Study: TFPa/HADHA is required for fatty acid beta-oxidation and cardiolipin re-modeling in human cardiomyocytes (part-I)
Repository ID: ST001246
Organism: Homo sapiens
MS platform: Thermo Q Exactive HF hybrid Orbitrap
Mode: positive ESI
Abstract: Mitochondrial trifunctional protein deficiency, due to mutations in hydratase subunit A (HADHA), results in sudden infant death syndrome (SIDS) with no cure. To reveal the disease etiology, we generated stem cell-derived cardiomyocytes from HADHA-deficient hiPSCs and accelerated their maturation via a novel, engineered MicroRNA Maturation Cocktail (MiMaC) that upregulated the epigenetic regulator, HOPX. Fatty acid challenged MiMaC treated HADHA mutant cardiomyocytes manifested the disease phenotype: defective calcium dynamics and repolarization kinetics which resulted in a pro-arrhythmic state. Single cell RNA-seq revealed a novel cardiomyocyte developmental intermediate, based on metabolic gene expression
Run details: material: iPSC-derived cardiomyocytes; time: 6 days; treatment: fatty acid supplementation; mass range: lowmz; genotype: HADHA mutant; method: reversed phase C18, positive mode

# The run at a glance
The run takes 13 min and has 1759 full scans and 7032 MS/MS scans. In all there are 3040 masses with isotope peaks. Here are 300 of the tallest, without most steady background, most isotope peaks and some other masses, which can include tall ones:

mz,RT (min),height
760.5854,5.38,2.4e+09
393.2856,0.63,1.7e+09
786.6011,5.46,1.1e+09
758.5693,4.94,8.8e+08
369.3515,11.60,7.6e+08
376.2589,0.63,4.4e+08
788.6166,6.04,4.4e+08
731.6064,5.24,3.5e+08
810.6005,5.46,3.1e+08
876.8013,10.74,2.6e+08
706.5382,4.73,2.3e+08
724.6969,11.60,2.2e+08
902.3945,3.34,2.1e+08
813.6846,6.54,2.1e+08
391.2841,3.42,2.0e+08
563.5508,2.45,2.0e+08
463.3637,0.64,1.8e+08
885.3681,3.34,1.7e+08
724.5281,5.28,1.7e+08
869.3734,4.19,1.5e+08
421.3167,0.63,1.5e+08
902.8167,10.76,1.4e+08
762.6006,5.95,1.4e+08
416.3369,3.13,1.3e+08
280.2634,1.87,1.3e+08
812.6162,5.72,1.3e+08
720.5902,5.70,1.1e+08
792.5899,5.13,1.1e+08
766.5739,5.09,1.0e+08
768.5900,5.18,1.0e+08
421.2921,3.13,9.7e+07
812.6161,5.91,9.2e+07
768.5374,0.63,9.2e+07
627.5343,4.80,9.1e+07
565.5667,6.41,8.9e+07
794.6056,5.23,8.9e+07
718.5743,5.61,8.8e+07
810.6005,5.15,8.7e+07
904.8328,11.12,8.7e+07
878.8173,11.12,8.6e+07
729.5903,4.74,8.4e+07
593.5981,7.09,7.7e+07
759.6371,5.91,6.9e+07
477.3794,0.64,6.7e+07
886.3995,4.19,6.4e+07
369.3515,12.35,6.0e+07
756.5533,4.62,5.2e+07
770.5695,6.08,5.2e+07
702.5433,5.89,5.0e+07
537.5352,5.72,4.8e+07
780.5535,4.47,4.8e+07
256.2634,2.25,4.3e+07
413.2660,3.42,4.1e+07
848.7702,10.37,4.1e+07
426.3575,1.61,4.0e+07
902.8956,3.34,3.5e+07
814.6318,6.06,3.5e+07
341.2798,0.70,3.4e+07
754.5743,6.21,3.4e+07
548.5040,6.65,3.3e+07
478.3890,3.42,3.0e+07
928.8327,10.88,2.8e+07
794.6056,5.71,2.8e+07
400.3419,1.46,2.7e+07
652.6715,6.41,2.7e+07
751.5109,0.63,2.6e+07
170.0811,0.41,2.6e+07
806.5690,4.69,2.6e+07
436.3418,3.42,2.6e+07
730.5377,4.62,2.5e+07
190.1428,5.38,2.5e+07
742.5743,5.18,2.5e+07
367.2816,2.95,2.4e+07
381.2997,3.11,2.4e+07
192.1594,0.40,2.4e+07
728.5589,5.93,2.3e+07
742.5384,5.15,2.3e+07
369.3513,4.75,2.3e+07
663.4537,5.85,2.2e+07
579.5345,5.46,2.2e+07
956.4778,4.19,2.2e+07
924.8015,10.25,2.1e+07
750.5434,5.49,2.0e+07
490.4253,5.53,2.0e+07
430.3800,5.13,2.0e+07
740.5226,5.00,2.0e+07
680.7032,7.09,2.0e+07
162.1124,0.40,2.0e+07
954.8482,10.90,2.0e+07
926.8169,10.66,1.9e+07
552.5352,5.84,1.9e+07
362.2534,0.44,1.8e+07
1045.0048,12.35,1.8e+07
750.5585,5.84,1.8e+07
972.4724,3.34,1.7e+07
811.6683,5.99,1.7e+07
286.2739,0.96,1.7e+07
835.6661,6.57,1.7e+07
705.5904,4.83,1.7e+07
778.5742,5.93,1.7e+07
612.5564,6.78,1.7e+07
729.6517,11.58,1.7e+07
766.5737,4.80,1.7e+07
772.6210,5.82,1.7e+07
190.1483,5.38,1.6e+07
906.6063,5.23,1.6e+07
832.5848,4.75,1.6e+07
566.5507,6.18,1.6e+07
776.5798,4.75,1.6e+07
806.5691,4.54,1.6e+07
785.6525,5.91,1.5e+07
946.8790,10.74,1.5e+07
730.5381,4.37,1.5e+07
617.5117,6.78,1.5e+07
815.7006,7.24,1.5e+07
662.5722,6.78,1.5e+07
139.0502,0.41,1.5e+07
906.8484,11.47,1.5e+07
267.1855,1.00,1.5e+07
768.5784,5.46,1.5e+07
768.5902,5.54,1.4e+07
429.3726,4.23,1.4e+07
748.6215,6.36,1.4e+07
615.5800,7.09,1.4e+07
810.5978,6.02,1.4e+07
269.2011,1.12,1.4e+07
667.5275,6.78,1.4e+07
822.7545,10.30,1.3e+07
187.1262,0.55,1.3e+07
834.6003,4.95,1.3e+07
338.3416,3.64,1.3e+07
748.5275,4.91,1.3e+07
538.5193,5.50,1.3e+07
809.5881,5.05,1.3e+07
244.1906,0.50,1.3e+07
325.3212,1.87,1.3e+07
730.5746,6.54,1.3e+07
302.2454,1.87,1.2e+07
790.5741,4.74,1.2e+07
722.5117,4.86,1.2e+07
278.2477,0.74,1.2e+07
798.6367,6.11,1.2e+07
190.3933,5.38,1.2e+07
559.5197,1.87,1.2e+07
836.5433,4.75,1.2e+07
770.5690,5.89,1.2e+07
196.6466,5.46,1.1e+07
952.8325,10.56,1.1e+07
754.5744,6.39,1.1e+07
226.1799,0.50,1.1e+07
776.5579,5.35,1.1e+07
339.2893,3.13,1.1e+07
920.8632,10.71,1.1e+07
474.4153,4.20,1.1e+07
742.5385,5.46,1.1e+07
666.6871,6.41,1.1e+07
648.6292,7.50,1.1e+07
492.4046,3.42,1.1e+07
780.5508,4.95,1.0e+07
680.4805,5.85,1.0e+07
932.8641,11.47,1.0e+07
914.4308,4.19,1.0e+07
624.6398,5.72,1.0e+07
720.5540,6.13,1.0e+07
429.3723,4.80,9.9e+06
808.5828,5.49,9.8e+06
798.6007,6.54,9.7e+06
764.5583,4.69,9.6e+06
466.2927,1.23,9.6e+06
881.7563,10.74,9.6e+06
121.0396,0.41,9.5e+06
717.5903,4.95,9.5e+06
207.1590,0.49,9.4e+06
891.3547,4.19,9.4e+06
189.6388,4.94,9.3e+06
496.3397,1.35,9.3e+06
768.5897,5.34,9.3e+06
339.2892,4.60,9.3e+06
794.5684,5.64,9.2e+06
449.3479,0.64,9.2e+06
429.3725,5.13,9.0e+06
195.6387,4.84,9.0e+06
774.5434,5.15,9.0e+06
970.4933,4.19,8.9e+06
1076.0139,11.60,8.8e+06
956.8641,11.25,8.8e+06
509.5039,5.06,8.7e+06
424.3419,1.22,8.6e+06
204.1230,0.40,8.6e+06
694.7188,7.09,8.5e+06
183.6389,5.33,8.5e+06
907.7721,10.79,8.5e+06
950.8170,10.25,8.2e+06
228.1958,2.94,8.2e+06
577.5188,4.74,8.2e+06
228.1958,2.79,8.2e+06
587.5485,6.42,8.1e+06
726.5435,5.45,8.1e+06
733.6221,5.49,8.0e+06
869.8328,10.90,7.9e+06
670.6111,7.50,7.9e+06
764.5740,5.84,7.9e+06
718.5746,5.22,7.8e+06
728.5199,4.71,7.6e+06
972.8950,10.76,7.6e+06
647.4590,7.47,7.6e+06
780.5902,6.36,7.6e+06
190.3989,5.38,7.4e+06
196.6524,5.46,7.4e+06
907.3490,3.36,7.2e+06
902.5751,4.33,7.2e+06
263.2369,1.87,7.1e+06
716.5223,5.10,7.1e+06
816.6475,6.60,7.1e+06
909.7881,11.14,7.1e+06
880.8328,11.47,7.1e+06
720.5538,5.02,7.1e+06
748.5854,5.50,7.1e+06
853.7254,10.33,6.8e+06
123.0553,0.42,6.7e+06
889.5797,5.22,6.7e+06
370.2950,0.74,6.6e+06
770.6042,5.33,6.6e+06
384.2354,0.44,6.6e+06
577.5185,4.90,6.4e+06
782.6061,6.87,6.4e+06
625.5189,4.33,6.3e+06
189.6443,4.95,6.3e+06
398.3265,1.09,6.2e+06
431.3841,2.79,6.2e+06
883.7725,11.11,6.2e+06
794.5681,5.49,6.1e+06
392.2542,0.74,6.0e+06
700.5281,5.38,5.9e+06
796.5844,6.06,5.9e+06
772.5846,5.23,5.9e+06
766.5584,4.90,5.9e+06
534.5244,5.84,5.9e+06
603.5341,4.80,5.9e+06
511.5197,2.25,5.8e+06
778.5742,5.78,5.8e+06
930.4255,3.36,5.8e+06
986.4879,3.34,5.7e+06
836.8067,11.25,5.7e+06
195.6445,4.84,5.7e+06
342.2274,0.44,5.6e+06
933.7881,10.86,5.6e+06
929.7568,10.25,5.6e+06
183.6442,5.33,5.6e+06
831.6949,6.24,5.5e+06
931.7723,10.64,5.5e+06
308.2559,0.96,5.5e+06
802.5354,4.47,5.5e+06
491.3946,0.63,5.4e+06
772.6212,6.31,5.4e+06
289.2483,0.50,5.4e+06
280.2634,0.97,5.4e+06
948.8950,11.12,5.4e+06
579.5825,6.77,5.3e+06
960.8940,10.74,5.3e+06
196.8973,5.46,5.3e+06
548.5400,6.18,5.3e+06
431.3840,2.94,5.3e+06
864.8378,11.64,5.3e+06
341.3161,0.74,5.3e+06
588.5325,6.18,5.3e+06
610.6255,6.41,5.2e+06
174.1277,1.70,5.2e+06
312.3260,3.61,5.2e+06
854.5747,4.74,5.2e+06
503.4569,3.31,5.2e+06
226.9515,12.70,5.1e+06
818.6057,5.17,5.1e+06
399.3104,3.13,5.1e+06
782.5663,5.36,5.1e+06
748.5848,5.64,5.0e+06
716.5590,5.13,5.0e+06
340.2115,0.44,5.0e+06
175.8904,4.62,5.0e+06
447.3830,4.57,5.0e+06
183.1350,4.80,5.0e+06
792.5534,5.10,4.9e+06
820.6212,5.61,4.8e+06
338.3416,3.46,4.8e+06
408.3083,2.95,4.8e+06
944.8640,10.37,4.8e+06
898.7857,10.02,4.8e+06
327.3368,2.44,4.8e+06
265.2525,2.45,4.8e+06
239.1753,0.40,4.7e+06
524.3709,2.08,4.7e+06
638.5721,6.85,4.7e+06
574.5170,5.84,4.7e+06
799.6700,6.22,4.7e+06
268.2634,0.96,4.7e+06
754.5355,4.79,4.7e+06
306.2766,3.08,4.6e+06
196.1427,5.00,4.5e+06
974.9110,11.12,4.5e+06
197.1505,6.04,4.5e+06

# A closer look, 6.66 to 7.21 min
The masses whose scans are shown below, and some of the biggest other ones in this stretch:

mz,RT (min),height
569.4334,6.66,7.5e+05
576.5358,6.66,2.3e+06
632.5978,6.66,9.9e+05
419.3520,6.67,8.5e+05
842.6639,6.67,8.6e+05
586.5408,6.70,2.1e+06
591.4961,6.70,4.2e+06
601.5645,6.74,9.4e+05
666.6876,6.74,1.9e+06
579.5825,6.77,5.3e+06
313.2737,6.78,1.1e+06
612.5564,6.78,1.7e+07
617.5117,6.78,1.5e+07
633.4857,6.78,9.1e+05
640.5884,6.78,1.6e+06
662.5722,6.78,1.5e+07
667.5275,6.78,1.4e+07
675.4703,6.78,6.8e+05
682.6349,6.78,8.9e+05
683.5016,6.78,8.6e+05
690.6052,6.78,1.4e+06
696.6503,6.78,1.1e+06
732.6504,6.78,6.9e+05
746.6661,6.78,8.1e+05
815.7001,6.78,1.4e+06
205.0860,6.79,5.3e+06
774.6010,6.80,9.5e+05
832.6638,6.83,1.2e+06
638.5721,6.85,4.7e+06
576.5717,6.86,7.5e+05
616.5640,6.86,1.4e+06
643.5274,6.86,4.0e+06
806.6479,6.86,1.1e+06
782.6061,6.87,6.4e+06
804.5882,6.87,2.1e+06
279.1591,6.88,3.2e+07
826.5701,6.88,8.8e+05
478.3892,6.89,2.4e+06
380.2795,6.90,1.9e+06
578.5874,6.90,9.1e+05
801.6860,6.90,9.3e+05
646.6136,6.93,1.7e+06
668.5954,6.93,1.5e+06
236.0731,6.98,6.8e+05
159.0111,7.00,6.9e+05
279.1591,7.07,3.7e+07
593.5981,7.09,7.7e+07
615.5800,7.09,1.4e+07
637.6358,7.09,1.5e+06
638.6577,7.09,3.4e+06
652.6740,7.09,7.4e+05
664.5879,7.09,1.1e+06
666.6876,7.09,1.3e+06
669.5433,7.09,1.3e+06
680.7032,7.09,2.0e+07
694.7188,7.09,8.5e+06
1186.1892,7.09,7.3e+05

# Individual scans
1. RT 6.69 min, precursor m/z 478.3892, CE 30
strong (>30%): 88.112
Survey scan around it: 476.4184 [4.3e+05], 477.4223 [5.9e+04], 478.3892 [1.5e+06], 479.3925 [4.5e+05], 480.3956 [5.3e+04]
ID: The ion is C29H52NO4+. Confidence 0.93.
Peak assignments: 88.112: C5H14N+

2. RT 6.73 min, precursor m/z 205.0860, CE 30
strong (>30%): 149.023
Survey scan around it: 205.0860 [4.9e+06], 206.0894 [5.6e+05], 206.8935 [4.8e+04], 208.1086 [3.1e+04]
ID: The ion is C12H13O3+. Confidence 0.99.
Peak assignments: 149.023: C8H5O3+ loss of C4H8

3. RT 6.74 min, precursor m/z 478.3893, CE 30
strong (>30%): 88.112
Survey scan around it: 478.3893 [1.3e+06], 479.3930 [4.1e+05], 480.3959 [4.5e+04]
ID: The ion is C29H52NO4+. Confidence 0.94.
Peak assignments: 88.112: C5H14N+

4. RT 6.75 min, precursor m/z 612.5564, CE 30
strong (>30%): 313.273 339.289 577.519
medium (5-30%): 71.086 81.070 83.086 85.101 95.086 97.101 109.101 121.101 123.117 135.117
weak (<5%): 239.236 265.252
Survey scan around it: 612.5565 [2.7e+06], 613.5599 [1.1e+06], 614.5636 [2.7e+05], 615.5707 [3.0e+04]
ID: [M+NH4]+ of DG 16:0_18:1, C37H70O5 (rule-based lipid annotation).
Peak assignments: 71.086: C5H11+; 81.070: C6H9+; 83.086: C6H11+; 85.101: C6H13+; 95.086: C7H11+; 97.101: C7H13+; 109.101: C8H13+; 121.101: C9H13+; 123.117: C9H15+; 135.117: C10H15+; 239.236: C16H31O+; 265.252: C18H33O+; 313.273: C19H37O3+; 339.289: C21H39O3+; 577.519: C37H69O4+ loss of H2O + NH3

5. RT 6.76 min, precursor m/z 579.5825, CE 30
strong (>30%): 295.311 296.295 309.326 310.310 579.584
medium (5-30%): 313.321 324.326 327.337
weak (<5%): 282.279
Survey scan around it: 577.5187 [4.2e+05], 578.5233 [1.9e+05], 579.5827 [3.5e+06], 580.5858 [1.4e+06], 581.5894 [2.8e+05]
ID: Likely N-[2-(heptadecanoylamino)ethyl]octadecanamide, CCCCCCCCCCCCCCCCCC(=O)NCCNC(=O)CCCCCCCCCCCCCCCC or a close isomer (C37H74N2O2, [M+H]+). Confidence 0.74.
Peak assignments: 282.279: C18H36NO+; 295.311: C19H39N2+; 296.295: C19H38NO+; 309.326: C20H41N2+; 310.310: C20H40NO+; 313.321: C19H41N2O+; 324.326: C21H42NO+; 327.337: C20H43N2O+; 579.584: C37H75N2O2+ precursor

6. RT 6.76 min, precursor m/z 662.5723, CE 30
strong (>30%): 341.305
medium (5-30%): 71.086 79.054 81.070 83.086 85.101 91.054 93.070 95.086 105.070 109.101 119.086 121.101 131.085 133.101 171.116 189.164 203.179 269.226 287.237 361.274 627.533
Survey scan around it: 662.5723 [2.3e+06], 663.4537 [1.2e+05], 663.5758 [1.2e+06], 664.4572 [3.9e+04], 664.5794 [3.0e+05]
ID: Level 3: DG 18:0_20:4 | C41H72O5 | [M+NH4]+.
Peak assignments: 71.086: C5H11+; 79.054: C6H7+; 81.070: C6H9+; 83.086: C6H11+; 85.101: C6H13+; 91.054: C7H7+; 93.070: C7H9+; 95.086: C7H11+; 105.070: C8H9+; 109.101: C8H13+; 119.086: C9H11+; 121.101: C9H13+; 131.085: C10H11+; 133.101: C10H13+; 171.116: C13H15+; 189.164: C14H21+; 203.179: C15H23+; 269.226: C20H29+; 287.237: C20H31O+; 341.305: C21H41O3+; 361.274: C23H37O3+; 627.533: C41H71O4+ loss of H2O + NH3

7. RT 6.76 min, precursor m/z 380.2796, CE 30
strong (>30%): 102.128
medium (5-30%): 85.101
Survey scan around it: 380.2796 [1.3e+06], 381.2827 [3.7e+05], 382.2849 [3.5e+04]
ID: The ion is C22H38NO4+. Confidence 0.93.
Peak assignments: 85.101: C6H13+; 102.128: C6H16N+

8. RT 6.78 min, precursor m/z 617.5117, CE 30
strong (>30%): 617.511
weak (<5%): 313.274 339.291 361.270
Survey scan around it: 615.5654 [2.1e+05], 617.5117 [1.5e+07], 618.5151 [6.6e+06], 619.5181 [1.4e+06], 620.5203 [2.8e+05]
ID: Comes out with scan 4, and together they fit one molecule, C37H70O5, as [M+NH4]+ there and [M+Na]+ here. That would make the ion C37H70NaO5+.

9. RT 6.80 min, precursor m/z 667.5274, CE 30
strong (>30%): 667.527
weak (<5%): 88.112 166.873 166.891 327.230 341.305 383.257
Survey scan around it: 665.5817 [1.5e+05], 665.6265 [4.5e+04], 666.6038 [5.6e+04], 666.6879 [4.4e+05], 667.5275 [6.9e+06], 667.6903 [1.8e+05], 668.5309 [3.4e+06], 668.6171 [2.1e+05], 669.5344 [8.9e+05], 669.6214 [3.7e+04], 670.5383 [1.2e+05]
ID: Comes out with scan 6, and together they fit one molecule, C41H72O5, as [M+NH4]+ there and [M+Na]+ here. The ion is then C41H72NaO5+.
Peak assignments: 327.230: C20H32NaO2+; 341.305: C21H41O3+; 383.257: C23H36NaO3+; 667.527: C41H72NaO5+ precursor

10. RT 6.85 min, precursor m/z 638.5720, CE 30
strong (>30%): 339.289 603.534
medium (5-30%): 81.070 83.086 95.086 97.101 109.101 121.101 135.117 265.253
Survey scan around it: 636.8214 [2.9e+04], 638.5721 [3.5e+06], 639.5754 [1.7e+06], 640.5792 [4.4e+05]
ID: The fragments point to diacylglycerol: DG 18:1_18:1, C39H72O5, [M+NH4]+. Double-bond positions are not determined.
Peak assignments: 81.070: C6H9+; 83.086: C6H11+; 95.086: C7H11+; 97.101: C7H13+; 109.101: C8H13+; 121.101: C9H13+; 135.117: C10H15+; 265.253: C18H33O+; 339.289: C21H39O3+; 603.534: C39H71O4+ loss of H2O + NH3

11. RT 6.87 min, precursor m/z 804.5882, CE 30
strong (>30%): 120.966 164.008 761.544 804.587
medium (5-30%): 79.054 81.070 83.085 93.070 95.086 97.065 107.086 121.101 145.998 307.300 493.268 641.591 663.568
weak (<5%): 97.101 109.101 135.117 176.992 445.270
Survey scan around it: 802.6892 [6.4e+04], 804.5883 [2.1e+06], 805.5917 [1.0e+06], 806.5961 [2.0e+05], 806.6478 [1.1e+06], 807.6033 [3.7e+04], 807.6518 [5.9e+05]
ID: Ion formula probably C45H84NNaO7P+. Confidence 0.74. Likely class: Glycerophospholipids.
Peak assignments: 79.054: C6H7+; 81.070: C6H9+; 83.085: C6H11+; 93.070: C7H9+; 95.086: C7H11+; 97.065: C6H9O+; 97.101: C7H13+; 107.086: C8H11+; 109.101: C8H13+; 121.101: C9H13+; 135.117: C10H15+; 145.998: C2H6NNaO3P+; 164.008: C2H8NNaO4P+; 176.992: C3H7NaO5P+; 307.300: C21H39O+; 493.268: C25H43NaO6P+; 663.568: C43H76NaO3+; 761.544: C43H79NaO7P+ loss of C2H5N; 804.587: C45H84NNaO7P+ precursor

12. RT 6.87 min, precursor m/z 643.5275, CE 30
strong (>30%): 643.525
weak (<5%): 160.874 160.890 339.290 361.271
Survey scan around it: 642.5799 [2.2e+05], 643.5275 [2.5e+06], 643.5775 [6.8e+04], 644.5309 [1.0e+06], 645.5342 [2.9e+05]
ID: Elutes with scan 10, and the two masses fit one molecule, C39H72O5, as [M+NH4]+ there and [M+Na]+ here. The ion is then C39H72NaO5+.
Peak assignments: 339.290: C21H39O3+; 361.271: C21H38NaO3+; 643.525: C39H72NaO5+ precursor

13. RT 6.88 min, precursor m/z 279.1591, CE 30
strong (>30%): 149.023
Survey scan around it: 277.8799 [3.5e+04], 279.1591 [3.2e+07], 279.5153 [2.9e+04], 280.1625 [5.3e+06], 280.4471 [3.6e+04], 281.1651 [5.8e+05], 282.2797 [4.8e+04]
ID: [M+H]+ of C16H22O4; a weak lead is Dibutyl phthalate, CCCCOC(=O)c1ccccc1C(=O)OCCCC or something close to it. Confidence 0.62. Likely class: Benzene and substituted derivatives.
Peak assignments: 149.023: C8H5O3+
Chance of each structure for C16H22O4 [M+H]+: Dibutyl phthalate, CCCCOC(=O)c1ccccc1C(=O)OCCCC (0.44); Diisobutyl phthalate, CC(C)COC(=O)c1ccccc1C(=O)OCC(C)C (0.06); Octyl hydrogen phthalate, CCCCCCCCOC(=O)c1ccccc1C(=O)O (0.05); something else (0.45)

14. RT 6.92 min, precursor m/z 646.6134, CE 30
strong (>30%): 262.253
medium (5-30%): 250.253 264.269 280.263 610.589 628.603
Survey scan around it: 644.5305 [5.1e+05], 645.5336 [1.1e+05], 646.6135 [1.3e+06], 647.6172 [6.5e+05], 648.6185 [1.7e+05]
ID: [M+H]+ of Cer 42:3;O2, C42H79NO3. Confidence 0.99.
Peak assignments: 250.253: C17H32N+; 262.253: C18H32N+; 264.269: C18H34N+; 280.263: C18H34NO+; 628.603: C42H78NO2+ loss of H2O

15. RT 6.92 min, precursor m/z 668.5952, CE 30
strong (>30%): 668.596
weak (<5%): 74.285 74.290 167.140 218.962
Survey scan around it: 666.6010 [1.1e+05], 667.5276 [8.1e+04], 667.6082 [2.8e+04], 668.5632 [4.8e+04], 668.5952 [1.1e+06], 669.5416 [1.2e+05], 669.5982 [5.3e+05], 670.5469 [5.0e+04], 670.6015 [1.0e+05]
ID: Appears at about the same time as scan 14, and the two masses fit one molecule, C42H79NO3, as [M+H]+ there and [M+Na]+ here. That would make the ion C42H79NNaO3+.

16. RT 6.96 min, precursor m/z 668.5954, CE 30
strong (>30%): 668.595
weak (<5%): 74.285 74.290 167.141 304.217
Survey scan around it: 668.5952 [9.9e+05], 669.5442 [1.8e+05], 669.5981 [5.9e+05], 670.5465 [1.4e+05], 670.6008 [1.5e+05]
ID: Comes out with scan 14, and the two masses fit one molecule, C42H79NO3, as [M+H]+ there and [M+Na]+ here. So this ion is probably C42H79NNaO3+.

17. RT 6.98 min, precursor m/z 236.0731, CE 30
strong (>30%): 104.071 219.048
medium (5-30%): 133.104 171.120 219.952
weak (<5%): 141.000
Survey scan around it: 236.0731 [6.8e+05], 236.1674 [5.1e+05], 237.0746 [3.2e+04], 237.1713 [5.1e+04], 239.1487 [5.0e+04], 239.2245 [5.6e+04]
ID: Neutral losses: NH3 to 219.048. Small ions: 104.071 C4H10NO2+. Formula: undetermined. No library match.

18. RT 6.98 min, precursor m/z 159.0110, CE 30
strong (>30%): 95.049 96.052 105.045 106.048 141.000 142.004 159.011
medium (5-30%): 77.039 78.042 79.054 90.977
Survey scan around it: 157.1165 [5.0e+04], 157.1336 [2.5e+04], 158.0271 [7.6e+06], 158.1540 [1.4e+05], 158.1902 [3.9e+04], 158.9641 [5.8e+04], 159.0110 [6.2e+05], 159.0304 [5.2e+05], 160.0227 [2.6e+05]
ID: C6H6O3S, seen as [M+H]+; assigned to Benzenesulfonic acid, O=S(=O)(O)c1ccccc1. Much of the strong signal is not assigned to this ion.

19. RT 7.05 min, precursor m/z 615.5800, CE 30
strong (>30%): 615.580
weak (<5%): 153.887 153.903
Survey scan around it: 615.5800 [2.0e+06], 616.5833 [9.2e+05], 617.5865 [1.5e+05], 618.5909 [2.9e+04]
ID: The ion is C38H76N2NaO2+. Another ion of the same compound would help confirm this.

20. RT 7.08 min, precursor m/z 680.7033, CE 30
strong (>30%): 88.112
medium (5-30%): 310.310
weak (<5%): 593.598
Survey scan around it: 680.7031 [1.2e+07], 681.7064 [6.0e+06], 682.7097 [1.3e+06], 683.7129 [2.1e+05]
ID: Tentative formulas, best first: C43H90N3O2+ 0.63. Assuming C43H90N3O2+: fragments: 593.598 C38H77N2O2+, 310.310 C20H40NO+, 88.112 C5H14N+. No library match.

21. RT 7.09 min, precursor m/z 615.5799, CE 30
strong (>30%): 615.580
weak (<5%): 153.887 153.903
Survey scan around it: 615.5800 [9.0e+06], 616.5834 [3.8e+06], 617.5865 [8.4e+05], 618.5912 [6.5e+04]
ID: The ion is C38H76N2NaO2+. Another ion of the same compound would help confirm this.

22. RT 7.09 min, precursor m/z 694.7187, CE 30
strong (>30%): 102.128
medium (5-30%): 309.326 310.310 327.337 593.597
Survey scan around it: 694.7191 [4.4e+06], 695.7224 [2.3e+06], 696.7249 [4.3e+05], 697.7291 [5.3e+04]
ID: Tentative formulas, best first: C44H92N3O2+ 0.78. Assuming C44H92N3O2+: fragment formulas: 593.597 C38H77N2O2+, 327.337 C20H43N2O+, 310.310 C20H40NO+, 309.326 C20H41N2+, 102.128 C6H16N+. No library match.

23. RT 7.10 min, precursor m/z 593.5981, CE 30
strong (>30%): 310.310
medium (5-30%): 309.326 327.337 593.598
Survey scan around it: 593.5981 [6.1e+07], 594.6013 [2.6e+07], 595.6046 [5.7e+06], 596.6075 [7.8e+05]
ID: Elutes with scan 19, and the two masses fit one molecule, C38H76N2O2, as [M+Na]+ there and [M+H]+ here. Likely CCCCCCCCCCCCCCCCCC(=O)NCCNC(=O)CCCCCCCCCCCCCCCCC or a close isomer (C38H76N2O2, [M+H]+). Confidence 0.75.
Peak assignments: 309.326: C20H41N2+; 310.310: C20H40NO+; 327.337: C20H43N2O+; 593.598: C38H77N2O2+ precursor

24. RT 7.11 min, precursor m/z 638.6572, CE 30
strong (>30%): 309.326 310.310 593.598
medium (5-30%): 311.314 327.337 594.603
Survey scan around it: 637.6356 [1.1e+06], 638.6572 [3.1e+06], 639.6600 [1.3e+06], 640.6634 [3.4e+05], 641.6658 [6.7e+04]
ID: Tentative formulas, best first: C40H84N3O2+ 0.14. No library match.

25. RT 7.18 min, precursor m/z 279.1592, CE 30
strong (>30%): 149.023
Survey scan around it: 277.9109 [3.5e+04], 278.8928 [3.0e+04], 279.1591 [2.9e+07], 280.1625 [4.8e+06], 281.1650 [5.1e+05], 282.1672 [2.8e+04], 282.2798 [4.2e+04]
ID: [M+H]+ of C16H22O4; a weak lead is Dibutyl phthalate, CCCCOC(=O)c1ccccc1C(=O)OCCCC or something close to it. Confidence 0.62.
Peak assignments: 149.023: C8H5O3+
Chance of each structure for C16H22O4 [M+H]+: Dibutyl phthalate, CCCCOC(=O)c1ccccc1C(=O)OCCCC (0.44); Diisobutyl phthalate, CC(C)COC(=O)c1ccccc1C(=O)OCC(C)C (0.06); Octyl hydrogen phthalate, CCCCCCCCOC(=O)c1ccccc1C(=O)O (0.05); something else (0.45)

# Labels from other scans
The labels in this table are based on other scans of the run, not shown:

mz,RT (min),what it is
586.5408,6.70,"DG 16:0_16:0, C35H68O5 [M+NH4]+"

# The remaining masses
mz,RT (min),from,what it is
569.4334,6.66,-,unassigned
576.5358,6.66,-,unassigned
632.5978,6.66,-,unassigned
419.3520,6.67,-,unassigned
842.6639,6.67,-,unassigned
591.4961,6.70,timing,probably [M+Na]+ of the molecule that gives 586.5408 (DG 16:0_16:0)
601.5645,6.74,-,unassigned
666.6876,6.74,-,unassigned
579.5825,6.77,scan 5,"likely N-[2-(heptadecanoylamino)ethyl]octadecanamide or an isomer, C37H74N2O2 [M+H]+, usually a lab contaminant"
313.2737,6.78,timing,probably an in-source fragment of the molecule that gives 612.5564 (DG 16:0_18:1)
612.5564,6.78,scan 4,"DG 16:0_18:1, C37H70O5 [M+NH4]+"
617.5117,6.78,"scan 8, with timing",probably [M+Na]+ of the molecule that gives 612.5564 (DG 16:0_18:1)
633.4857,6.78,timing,probably [M+K]+ of the molecule that gives 612.5564 (DG 16:0_18:1)
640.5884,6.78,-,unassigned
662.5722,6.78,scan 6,"DG 18:0_20:4, C41H72O5 [M+NH4]+"
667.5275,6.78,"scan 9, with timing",probably [M+Na]+ of the molecule that gives 662.5722 (DG 18:0_20:4)
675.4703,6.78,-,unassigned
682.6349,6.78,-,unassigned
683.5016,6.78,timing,probably [M+K]+ of the molecule that gives 662.5722 (DG 18:0_20:4)
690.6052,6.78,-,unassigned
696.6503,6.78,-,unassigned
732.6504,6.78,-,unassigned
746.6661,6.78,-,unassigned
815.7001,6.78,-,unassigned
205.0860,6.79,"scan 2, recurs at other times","C12H13O3+ (perhaps background, or a peak's tail)"
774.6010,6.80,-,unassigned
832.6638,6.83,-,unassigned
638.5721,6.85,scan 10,"DG 18:1_18:1, C39H72O5 [M+NH4]+"
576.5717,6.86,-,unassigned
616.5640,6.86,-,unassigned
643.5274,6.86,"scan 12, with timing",probably [M+Na]+ of the molecule that gives 638.5721 (DG 18:1_18:1)
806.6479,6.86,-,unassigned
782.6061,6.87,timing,probably [M+H]+ of the molecule that gives 804.5882 (tentatively C45H84NO7P)
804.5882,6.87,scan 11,"tentatively C45H84NNaO7P+, which with 782.6061 and 826.5701 fits [M+Na]+ of C45H84NO7P"
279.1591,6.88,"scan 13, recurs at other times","tentatively Dibutyl phthalate or an isomer, C16H22O4 [M+H]+, usually a lab contaminant (perhaps background, or a peak's tail)"
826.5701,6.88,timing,probably [M+2Na-H]+ of the molecule that gives 804.5882 (tentatively C45H84NO7P)
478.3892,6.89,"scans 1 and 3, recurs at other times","C29H52NO4+ (perhaps background, or a peak's tail)"
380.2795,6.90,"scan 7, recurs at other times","C22H38NO4+ (perhaps background, or a peak's tail)"
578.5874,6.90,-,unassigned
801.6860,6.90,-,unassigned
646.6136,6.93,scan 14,"Cer 42:3;O2, C42H79NO3 [M+H]+"
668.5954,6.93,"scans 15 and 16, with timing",probably [M+Na]+ of the molecule that gives 646.6136 (Cer 42:3;O2)
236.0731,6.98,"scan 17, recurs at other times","unassigned (perhaps background, or a peak's tail)"
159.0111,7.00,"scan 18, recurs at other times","likely Benzenesulfonic acid, C6H6O3S [M+H]+ (the spectrum may be mixed), usually a lab contaminant (perhaps background, or a peak's tail)"
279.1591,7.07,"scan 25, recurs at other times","tentatively Dibutyl phthalate or an isomer, C16H22O4 [M+H]+, usually a lab contaminant (perhaps background, or a peak's tail)"
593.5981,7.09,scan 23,"likely CCCCCCCCCCCCCCCCCC(=O)NCCNC(=O)CCCCCCCCCCCCCCCCC or an isomer, C38H76N2O2 [M+H]+, usually a lab contaminant"
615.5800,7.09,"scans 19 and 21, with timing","probably [M+Na]+ of the molecule that gives 593.5981 (C38H76N2O2), usually a lab contaminant"
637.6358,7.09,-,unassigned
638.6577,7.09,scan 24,unassigned
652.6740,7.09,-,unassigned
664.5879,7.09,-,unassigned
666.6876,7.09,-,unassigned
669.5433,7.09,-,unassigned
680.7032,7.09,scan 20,unassigned
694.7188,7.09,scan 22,unassigned
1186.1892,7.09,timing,"probably [2M+H]+ of the molecule that gives 593.5981 (C38H76N2O2), usually a lab contaminant"

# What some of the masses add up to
- At 6.70 min, 2 masses probably come from one molecule, DG 16:0_16:0 (C35H68O5): 586.5408 [M+NH4]+ and 591.4961 [M+Na]+.
- At 6.78 min, 4 masses probably come from one molecule, DG 16:0_18:1 (C37H70O5): 612.5564 [M+NH4]+, 617.5117 [M+Na]+, 633.4857 [M+K]+ and 313.2737 fragment.
- At 6.78 min, 3 masses probably come from one molecule, DG 18:0_20:4 (C41H72O5): 662.5722 [M+NH4]+, 667.5275 [M+Na]+ and 683.5016 [M+K]+.
- At 6.85 min, 2 masses probably come from one molecule, DG 18:1_18:1 (C39H72O5): 638.5721 [M+NH4]+ and 643.5274 [M+Na]+.
- At 6.87 min, 3 masses probably come from one molecule, C45H84NO7P: 804.5882 [M+Na]+, 782.6061 [M+H]+ and 826.5701 [M+2Na-H]+.
- At 6.93 min, 2 masses probably come from one molecule, Cer 42:3;O2 (C42H79NO3): 646.6136 [M+H]+ and 668.5954 [M+Na]+.
- At 7.09 min, 3 masses probably come from one molecule, likely CCCCCCCCCCCCCCCCCC(=O)NCCNC(=O)CCCCCCCCCCCCCCCCC or an isomer (C38H76N2O2), usually a lab contaminant: 593.5981 [M+H]+, 615.5800 [M+Na]+ and 1186.1892 [2M+H]+.